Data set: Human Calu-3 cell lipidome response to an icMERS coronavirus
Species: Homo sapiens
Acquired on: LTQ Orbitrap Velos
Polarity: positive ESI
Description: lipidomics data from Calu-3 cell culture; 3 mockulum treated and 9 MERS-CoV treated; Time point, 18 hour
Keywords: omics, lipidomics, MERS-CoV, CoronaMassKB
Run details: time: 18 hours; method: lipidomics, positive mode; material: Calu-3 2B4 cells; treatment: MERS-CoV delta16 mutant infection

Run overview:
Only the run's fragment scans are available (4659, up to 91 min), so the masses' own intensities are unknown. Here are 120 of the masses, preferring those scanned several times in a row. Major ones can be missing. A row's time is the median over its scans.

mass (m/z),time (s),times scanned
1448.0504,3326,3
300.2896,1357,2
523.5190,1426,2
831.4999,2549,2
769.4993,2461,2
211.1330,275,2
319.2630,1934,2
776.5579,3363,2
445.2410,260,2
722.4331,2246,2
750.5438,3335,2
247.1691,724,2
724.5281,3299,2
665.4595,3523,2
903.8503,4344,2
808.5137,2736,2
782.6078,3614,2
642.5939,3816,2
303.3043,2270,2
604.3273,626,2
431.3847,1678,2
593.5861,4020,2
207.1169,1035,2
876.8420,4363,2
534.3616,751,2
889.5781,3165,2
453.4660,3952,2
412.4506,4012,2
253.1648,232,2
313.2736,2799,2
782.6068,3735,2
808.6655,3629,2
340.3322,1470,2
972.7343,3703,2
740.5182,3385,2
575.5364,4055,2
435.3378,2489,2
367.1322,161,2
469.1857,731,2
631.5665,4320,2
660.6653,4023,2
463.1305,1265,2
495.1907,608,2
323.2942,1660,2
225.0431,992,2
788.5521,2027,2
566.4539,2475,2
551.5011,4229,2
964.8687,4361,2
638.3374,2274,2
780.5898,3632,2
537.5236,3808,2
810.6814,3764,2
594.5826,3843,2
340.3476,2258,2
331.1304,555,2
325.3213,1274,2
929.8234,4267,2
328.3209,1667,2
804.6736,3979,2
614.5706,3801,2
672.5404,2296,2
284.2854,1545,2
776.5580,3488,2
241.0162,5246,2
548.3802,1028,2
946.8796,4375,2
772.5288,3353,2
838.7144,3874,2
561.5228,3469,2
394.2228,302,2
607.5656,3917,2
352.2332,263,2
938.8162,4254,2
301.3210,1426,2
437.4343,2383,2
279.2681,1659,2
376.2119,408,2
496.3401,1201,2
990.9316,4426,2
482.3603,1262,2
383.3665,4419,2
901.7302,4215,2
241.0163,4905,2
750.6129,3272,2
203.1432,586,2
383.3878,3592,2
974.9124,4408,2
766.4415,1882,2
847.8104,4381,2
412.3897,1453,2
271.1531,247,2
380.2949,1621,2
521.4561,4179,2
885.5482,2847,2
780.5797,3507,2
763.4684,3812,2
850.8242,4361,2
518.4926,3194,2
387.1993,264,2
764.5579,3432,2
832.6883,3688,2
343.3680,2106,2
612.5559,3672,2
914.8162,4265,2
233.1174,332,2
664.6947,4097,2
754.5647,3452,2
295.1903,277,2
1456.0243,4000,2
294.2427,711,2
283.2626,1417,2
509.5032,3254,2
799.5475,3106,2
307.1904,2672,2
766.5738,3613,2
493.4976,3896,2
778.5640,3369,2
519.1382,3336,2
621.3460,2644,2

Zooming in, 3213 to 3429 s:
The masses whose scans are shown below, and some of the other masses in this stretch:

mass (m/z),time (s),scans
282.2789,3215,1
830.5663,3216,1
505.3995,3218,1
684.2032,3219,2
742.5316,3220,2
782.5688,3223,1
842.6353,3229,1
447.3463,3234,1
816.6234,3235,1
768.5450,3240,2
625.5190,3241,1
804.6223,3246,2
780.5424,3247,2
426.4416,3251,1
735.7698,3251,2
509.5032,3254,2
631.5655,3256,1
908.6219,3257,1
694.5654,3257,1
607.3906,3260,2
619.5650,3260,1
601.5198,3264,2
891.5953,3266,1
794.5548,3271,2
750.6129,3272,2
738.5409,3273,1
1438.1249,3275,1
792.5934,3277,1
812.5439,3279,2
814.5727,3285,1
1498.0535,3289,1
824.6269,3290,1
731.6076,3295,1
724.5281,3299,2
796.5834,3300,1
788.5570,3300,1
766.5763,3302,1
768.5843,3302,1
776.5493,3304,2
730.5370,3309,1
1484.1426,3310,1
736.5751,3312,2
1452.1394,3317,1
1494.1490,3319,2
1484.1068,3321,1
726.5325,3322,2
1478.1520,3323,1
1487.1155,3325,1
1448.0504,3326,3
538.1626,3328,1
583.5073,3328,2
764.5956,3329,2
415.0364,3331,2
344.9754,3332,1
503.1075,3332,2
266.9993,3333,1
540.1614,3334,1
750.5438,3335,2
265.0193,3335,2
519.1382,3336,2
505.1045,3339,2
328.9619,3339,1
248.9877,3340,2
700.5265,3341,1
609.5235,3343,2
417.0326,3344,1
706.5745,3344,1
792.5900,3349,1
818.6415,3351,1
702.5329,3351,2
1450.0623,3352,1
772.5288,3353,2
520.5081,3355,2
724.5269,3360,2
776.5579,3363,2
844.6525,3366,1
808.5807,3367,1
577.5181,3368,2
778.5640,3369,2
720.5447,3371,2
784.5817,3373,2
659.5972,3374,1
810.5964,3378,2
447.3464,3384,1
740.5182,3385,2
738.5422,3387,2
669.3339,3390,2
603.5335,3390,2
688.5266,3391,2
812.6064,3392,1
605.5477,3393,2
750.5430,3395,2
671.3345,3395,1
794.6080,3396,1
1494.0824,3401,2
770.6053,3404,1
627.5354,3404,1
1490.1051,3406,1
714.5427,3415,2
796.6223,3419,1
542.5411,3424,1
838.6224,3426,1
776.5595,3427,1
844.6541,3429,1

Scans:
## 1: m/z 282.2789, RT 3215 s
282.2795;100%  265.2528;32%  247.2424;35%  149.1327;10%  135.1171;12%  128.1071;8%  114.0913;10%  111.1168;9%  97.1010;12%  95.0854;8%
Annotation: A weak lead: FA 18:1 amide, C18H35NO, [M+H]+.
Peaks: 282.2795 = C18H36NO+ (precursor); 265.2528 = C18H33O+ (loss of NH3); 247.2424 = C18H31+ (loss of H2O + NH3); 149.1327 = C11H17+; 135.1171 = C10H15+; 128.1071 = C7H14NO+ (loss of C11H22); 114.0913 = C6H12NO+ (loss of C12H24); 111.1168 = C8H15+ (loss of C10H21NO); 97.1010 = C7H13+ (loss of C11H23NO); 95.0854 = C7H11+ (loss of C11H25NO)

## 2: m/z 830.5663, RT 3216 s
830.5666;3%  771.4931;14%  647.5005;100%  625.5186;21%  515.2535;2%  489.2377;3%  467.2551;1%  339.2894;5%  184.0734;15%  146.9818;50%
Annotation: Likely formula C46H82NO8P ([M+Na]+, ion C46H82NNaO8P+).
Peaks: 830.5666 = C46H82NNaO8P+ (precursor); 771.4931 = C43H73NaO8P+ (loss of C3H9N); 339.2894 = C21H39O3+; 146.9818 = C2H5NaO4P+

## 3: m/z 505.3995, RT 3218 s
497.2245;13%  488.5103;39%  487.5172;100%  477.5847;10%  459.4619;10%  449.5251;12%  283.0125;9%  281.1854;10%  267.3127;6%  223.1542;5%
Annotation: Best ion formula, uncertain: C30H53N2O4+. A better scan would help confirm this.

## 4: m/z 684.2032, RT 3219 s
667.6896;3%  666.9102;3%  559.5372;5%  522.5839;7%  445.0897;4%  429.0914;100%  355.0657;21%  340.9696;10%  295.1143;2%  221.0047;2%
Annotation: Reads as siloxane background ion. A better scan would help confirm this.

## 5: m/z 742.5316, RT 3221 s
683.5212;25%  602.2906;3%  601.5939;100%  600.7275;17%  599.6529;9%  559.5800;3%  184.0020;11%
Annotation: Best ion formula, uncertain: C41H75NO8P+. What was isolated is the M+2 isotope of that ion.

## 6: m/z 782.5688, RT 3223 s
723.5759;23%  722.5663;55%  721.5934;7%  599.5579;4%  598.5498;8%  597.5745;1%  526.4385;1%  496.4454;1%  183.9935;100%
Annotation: Best ion formula, uncertain: C44H81NO8P+. A better scan would help confirm this.

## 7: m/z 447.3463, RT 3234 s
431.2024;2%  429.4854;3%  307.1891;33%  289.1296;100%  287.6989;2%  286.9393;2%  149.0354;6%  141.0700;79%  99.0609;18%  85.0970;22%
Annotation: Best ion formula, uncertain: C28H47O4+. A better scan would help confirm this. Much of the strong signal is not assigned to this ion.

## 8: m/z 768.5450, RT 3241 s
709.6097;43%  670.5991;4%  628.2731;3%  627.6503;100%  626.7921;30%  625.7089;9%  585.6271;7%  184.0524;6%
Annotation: The ion is C43H77NO8P+. What was isolated is the M+2 isotope of that ion.

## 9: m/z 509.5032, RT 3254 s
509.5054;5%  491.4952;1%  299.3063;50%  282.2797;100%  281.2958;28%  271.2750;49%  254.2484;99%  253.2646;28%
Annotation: [M+H]+ of C32H64N2O2; probably N-[2-(tetradecanoylamino)ethyl]hexadecanamide, CCCCCCCCCCCCCCCC(=O)NCCNC(=O)CCCCCCCCCCCCC or a near isomer.
Peaks: 509.5054 = C32H65N2O2+ (precursor); 299.3063 = C18H39N2O+; 282.2797 = C18H36NO+; 281.2958 = C18H37N2+; 271.2750 = C16H35N2O+; 254.2484 = C16H32NO+; 253.2646 = C16H33N2+

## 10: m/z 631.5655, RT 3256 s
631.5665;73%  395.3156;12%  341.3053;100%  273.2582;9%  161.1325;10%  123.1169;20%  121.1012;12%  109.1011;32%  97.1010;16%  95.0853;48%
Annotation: Likely formula C41H76O5 ([M+H-H2O]+, ion C41H75O4+).
Peaks: 631.5665 = C41H75O4+ (precursor); 395.3156 = C24H43O4+; 341.3053 = C21H41O3+; 273.2582 = C20H33+; 161.1325 = C12H17+; 123.1169 = C9H15+; 121.1012 = C9H13+; 109.1011 = C8H13+; 97.1010 = C7H13+; 95.0853 = C7H11+

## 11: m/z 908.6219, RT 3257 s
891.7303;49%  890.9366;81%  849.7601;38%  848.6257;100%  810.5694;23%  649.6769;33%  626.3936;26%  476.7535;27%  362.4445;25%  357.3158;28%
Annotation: Best ion formula, uncertain: C47H91NO13P+.

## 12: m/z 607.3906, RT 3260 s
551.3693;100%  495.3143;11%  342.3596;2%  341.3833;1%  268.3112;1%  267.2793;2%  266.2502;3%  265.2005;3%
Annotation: Best ion formula, uncertain: C38H56O4P+. A better scan would help confirm this.

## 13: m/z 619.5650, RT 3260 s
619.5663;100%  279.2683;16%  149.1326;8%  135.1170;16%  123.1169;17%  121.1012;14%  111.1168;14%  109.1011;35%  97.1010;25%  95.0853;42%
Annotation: Likely formula C40H76O5 ([M+H-H2O]+, ion C40H75O4+). Likely class: Glycerolipids.
Peaks: 619.5663 = C40H75O4+ (precursor); 279.2683 = C19H35O+; 149.1326 = C11H17+; 135.1170 = C10H15+; 123.1169 = C9H15+; 121.1012 = C9H13+; 111.1168 = C8H15+; 109.1011 = C8H13+; 97.1010 = C7H13+; 95.0853 = C7H11+

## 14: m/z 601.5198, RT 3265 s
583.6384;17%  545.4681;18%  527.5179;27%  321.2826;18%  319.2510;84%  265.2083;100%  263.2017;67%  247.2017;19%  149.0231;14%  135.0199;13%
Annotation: Best ion formula, uncertain: C39H69O4+. A better scan would help confirm this.

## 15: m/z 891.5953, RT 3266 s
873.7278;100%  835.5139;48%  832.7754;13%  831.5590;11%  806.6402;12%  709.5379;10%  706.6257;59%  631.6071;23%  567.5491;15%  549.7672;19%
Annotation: Best ion formula, uncertain: C47H88O13P+. This ion alone may not settle the call. Much of the strong signal is not assigned to this ion.

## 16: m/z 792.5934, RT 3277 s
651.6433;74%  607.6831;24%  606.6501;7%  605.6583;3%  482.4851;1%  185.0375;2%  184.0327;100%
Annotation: Best ion formula, uncertain: C46H83NO7P+. A better scan would help confirm this.

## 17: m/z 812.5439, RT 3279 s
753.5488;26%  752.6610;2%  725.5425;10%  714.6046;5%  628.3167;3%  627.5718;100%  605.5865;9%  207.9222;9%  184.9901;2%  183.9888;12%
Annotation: Best ion formula, uncertain: C44H79NO10P+.
Peaks: 627.5718 = C42H75O3+ (loss of C2H4NO7P); 605.5865 = C40H77O3+

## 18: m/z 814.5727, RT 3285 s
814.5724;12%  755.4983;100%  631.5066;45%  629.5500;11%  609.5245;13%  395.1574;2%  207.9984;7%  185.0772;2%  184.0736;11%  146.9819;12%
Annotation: Likely formula C46H82NO7P ([M+Na]+, ion C46H82NNaO7P+).
Peaks: 814.5724 = C46H82NNaO7P+ (precursor); 755.4983 = C43H73NaO7P+ (loss of C3H9N); 207.9984 = C3H8NNaO6P+; 146.9819 = C2H5NaO4P+

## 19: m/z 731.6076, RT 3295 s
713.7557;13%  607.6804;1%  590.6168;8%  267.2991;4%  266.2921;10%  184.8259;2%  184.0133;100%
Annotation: Best ion formula, uncertain: C41H84N2O6P+. A better scan would help confirm this.

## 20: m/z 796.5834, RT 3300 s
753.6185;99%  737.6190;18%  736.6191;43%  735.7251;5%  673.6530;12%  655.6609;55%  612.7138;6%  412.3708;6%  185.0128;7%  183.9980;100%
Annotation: Best ion formula, uncertain: C45H83NO8P+. A better scan would help confirm this. Much of the strong signal is not assigned to this ion.

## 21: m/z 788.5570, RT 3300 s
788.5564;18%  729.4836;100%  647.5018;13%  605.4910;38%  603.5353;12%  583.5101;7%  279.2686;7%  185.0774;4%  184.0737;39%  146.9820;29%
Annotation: Probably PC O-36:5, C44H80NO7P, as [M+Na]+.
Peaks: 788.5564 = C44H80NNaO7P+ (precursor); 729.4836 = C41H71NaO7P+ (loss of C3H9N); 603.5353 = C39H71O4+ (loss of C5H9NNaO3P); 583.5101 = C39H67O3+; 279.2686 = C19H35O+; 146.9820 = C2H5NaO4P+

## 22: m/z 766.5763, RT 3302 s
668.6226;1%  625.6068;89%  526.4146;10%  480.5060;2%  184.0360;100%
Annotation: Elutes with scan 21, and the two masses fit one molecule, C44H80NO7P, as [M+Na]+ there and [M+H]+ here. Without that clue: Probably PC 36:3, C44H82NO8P, as [M+H-H2O]+. A better scan would help confirm this.
Peaks: 184.0360 = C4H11NO5P+

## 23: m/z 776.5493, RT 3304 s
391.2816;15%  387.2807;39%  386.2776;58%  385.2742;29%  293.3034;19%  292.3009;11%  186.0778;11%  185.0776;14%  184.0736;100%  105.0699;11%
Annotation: Best ion formula, uncertain: C45H77NO7P+. What was isolated is the M+2 isotope of that ion.

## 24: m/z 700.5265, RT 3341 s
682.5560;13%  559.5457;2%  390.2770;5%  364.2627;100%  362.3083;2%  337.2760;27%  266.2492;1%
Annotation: The ion is C39H75NO7P+. Likely class: Glycerophospholipids.
Peaks: 390.2770 = C20H41NO4P+; 337.2760 = C24H35N+•

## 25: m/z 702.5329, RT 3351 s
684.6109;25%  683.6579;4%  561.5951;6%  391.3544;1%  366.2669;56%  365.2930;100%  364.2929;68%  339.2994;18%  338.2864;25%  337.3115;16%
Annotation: Best ion formula, uncertain: C39H75NO7P+. What was isolated is the M+2 isotope of that ion.

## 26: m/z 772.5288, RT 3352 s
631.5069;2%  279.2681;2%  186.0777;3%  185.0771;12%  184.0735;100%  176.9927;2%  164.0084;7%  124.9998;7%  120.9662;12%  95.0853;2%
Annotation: Best ion formula, uncertain: C43H76NNaO7P+. A better scan would help confirm this.
Peaks: 164.0084 = C2H8NNaO4P+

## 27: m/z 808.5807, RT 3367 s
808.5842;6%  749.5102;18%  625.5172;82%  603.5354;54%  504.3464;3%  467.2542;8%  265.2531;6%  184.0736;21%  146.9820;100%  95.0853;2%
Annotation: A weak lead: PC 36:2, C44H84NO8P, [M+Na]+. A better scan would help confirm this.
Peaks: 808.5842 = C44H84NNaO8P+ (precursor); 749.5102 = C41H75NaO8P+ (loss of C3H9N); 603.5354 = C39H71O4+; 467.2542 = C23H41NaO6P+; 265.2531 = C18H33O+; 146.9820 = C2H5NaO4P+

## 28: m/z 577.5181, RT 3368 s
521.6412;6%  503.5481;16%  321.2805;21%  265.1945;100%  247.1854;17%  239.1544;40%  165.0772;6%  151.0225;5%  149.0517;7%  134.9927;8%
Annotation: Likely formula C37H70O5 ([M+H-H2O]+, ion C37H69O4+). A better scan would help confirm this.
Peaks: 265.1945 = C20H25+

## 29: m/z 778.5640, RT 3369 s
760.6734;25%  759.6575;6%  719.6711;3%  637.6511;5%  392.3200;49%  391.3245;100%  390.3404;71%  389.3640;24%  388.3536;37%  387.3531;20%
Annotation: Best ion formula, uncertain: C45H79NO7P+. What was isolated is the M+2 isotope of that ion.

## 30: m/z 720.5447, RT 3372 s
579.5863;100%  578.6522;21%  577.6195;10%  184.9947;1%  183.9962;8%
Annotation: Best ion formula, uncertain: C39H77NO8P+. What was isolated is the M+2 isotope of that ion.

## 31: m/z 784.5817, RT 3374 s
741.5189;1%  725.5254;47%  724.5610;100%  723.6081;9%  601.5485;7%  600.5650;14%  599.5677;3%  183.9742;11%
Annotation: Best ion formula, uncertain: C44H83NO8P+. A better scan would help confirm this.

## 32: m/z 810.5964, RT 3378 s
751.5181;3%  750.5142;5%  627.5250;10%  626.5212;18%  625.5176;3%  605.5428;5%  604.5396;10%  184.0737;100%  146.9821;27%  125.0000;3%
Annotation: Likely formula C46H84NO8P ([M+H]+, ion C46H85NO8P+).
Peaks: 184.0737 = C5H15NO4P+

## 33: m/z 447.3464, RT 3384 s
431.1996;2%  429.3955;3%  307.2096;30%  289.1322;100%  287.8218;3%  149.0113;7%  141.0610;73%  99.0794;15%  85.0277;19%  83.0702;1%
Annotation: Best ion formula, uncertain: C28H47O4+. A better scan would help confirm this. Much of the strong signal is not assigned to this ion.

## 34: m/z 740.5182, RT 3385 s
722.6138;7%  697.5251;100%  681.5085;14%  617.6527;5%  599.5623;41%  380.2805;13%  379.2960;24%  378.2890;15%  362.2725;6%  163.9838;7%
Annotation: The ion is C39H76NNaO8P+. A better scan would help confirm this.
Peaks: 599.5623 = C37H75O5+ (loss of C2HNNaO3P); 380.2805 = C22H38NO4+

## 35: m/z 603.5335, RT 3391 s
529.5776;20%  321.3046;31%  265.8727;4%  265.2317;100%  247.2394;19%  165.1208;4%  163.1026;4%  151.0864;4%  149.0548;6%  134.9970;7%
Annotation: The ion is C39H71O4+. A better scan would help confirm this.

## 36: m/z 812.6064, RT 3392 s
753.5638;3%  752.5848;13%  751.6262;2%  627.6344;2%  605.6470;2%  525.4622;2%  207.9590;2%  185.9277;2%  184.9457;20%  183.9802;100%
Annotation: A weak lead: PC 38:4, C46H84NO8P, [M+H]+. What was isolated is the M+2 isotope of that ion.

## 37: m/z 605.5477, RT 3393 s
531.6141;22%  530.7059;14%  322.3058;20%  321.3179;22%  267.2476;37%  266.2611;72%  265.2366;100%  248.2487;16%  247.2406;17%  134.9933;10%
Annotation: The ion is C39H73O4+. A better scan would help confirm this.

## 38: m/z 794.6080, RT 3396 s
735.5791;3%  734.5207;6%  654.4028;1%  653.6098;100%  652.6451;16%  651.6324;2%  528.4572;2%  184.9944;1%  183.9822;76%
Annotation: Best ion formula, uncertain: C46H85NO7P+. A better scan would help confirm this.

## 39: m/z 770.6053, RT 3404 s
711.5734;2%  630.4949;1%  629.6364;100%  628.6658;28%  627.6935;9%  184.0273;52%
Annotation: Best ion formula, uncertain: C44H85NO7P+. A better scan would help confirm this.

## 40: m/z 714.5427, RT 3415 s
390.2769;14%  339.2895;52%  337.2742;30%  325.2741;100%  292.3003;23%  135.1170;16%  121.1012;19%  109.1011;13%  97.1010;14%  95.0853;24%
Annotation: Likely formula C40H76NO7P ([M+H]+, ion C40H77NO7P+).
Peaks: 390.2769 = C20H41NO4P+; 339.2895 = C21H39O3+; 337.2742 = C21H37O3+; 325.2741 = C20H37O3+; 292.3003 = C20H38N+; 135.1170 = C10H15+; 121.1012 = C9H13+; 109.1011 = C8H13+; 97.1010 = C7H13+; 95.0853 = C7H11+

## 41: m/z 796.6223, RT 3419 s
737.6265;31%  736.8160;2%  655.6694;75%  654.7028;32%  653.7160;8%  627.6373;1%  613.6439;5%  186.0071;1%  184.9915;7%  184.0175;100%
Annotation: Best ion formula, uncertain: C46H87NO7P+.

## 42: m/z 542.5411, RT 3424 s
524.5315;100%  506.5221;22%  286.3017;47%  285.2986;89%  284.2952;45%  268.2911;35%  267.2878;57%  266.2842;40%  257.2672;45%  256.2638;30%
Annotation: Losses from the precursor: H2O to 524.5315, 2 H2O to 506.5221.

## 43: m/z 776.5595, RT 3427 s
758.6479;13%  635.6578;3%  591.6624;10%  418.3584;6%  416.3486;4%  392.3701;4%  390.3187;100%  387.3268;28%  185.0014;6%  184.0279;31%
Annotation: Best ion formula, uncertain: C45H79NO7P+. A better scan would help confirm this.

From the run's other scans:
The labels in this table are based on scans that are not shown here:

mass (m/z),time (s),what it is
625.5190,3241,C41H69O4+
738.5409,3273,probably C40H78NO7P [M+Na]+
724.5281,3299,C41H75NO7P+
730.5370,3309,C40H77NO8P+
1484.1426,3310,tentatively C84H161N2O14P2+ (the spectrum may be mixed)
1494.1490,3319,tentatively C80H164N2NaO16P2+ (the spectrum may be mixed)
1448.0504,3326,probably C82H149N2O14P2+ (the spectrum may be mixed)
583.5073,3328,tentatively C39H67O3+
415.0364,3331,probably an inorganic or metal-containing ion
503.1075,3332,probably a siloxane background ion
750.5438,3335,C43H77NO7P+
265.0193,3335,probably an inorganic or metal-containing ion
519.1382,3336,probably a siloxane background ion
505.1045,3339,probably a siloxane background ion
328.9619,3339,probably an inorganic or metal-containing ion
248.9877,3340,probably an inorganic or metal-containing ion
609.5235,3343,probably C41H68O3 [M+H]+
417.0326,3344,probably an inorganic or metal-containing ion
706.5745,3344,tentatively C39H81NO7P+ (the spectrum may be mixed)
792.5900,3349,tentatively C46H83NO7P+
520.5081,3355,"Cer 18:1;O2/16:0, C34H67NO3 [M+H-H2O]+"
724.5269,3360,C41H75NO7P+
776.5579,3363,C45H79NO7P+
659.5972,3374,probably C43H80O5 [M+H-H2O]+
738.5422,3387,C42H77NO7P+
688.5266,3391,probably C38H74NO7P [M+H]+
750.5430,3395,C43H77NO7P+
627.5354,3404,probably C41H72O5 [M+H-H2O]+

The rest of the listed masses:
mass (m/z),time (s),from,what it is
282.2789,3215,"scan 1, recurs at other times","tentatively FA 18:1 amide, C18H35NO [M+H]+, usually a lab contaminant (perhaps background, or a peak's tail)"
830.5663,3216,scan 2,probably C46H82NO8P [M+Na]+
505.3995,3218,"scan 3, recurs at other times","tentatively C30H53N2O4+ (perhaps background, or a peak's tail)"
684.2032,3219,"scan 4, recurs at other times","probably a siloxane background ion (perhaps background, or a peak's tail)"
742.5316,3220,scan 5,perhaps an isotope peak of C41H75NO8P+
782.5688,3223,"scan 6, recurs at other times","tentatively C44H81NO8P+ (perhaps background, or a peak's tail)"
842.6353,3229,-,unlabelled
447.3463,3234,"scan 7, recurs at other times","tentatively C28H47O4+ (the spectrum may be mixed) (perhaps background, or a peak's tail)"
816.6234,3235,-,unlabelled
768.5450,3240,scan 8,perhaps an isotope peak of C43H77NO8P+
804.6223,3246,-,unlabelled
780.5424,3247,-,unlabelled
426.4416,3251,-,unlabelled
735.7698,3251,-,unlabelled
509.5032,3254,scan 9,"likely N-[2-(tetradecanoylamino)ethyl]hexadecanamide or an isomer, C32H64N2O2 [M+H]+, usually a lab contaminant"
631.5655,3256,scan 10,probably C41H76O5 [M+H-H2O]+
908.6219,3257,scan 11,tentatively C47H91NO13P+
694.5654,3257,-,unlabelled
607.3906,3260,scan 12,tentatively C38H56O4P+
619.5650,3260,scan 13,probably C40H76O5 [M+H-H2O]+
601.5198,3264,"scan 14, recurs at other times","tentatively C39H69O4+ (perhaps background, or a peak's tail)"
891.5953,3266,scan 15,tentatively C47H88O13P+ (the spectrum may be mixed)
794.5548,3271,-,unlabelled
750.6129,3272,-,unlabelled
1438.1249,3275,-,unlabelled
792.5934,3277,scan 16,tentatively C46H83NO7P+
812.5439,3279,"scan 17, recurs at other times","tentatively C44H79NO10P+ (perhaps background, or a peak's tail)"
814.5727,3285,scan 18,probably C46H82NO7P [M+Na]+
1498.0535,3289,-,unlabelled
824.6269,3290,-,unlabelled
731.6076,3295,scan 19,tentatively C41H84N2O6P+
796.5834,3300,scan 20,tentatively C45H83NO8P+ (the spectrum may be mixed)
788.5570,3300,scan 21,"likely PC O-36:5, C44H80NO7P [M+Na]+"
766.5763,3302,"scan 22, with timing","likely PC 36:3, C44H82NO8P [M+H-H2O]+, though it may just be [M+H]+ of the molecule that gives 788.5570 (likely PC O-36:5)"
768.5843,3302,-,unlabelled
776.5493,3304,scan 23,perhaps an isotope peak of C45H77NO7P+
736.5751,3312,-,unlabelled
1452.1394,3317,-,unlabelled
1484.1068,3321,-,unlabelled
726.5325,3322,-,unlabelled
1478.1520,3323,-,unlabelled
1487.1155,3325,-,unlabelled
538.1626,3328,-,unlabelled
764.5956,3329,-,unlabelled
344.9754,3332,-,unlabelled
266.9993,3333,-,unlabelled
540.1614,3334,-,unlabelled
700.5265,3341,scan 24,C39H75NO7P+
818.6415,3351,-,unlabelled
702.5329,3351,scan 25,perhaps an isotope peak of C39H75NO7P+
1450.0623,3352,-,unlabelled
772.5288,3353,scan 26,tentatively C43H76NNaO7P+
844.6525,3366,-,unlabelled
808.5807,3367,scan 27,"tentatively PC 36:2, C44H84NO8P [M+Na]+"
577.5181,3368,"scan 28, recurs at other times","probably C37H70O5 [M+H-H2O]+ (perhaps background, or a peak's tail)"
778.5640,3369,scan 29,perhaps an isotope peak of C45H79NO7P+
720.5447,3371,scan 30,perhaps an isotope peak of C39H77NO8P+
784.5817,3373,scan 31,tentatively C44H83NO8P+
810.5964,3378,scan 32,probably C46H84NO8P [M+H]+
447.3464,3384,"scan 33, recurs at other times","tentatively C28H47O4+ (the spectrum may be mixed) (perhaps background, or a peak's tail)"
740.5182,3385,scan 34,probably C39H76NNaO8P+
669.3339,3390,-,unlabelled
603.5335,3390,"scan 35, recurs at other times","probably C39H71O4+ (perhaps background, or a peak's tail)"
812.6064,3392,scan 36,perhaps an isotope peak of C46H85NO8P+
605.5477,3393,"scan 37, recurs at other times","probably C39H73O4+ (perhaps background, or a peak's tail)"
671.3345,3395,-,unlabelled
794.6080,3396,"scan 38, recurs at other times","tentatively C46H85NO7P+ (perhaps background, or a peak's tail)"
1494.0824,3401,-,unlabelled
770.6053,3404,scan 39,tentatively C44H85NO7P+
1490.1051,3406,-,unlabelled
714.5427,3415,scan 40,probably C40H76NO7P [M+H]+
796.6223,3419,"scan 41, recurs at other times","tentatively C46H87NO7P+ (perhaps background, or a peak's tail)"
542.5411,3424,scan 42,unlabelled
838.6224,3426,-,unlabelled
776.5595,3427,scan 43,tentatively C45H79NO7P+
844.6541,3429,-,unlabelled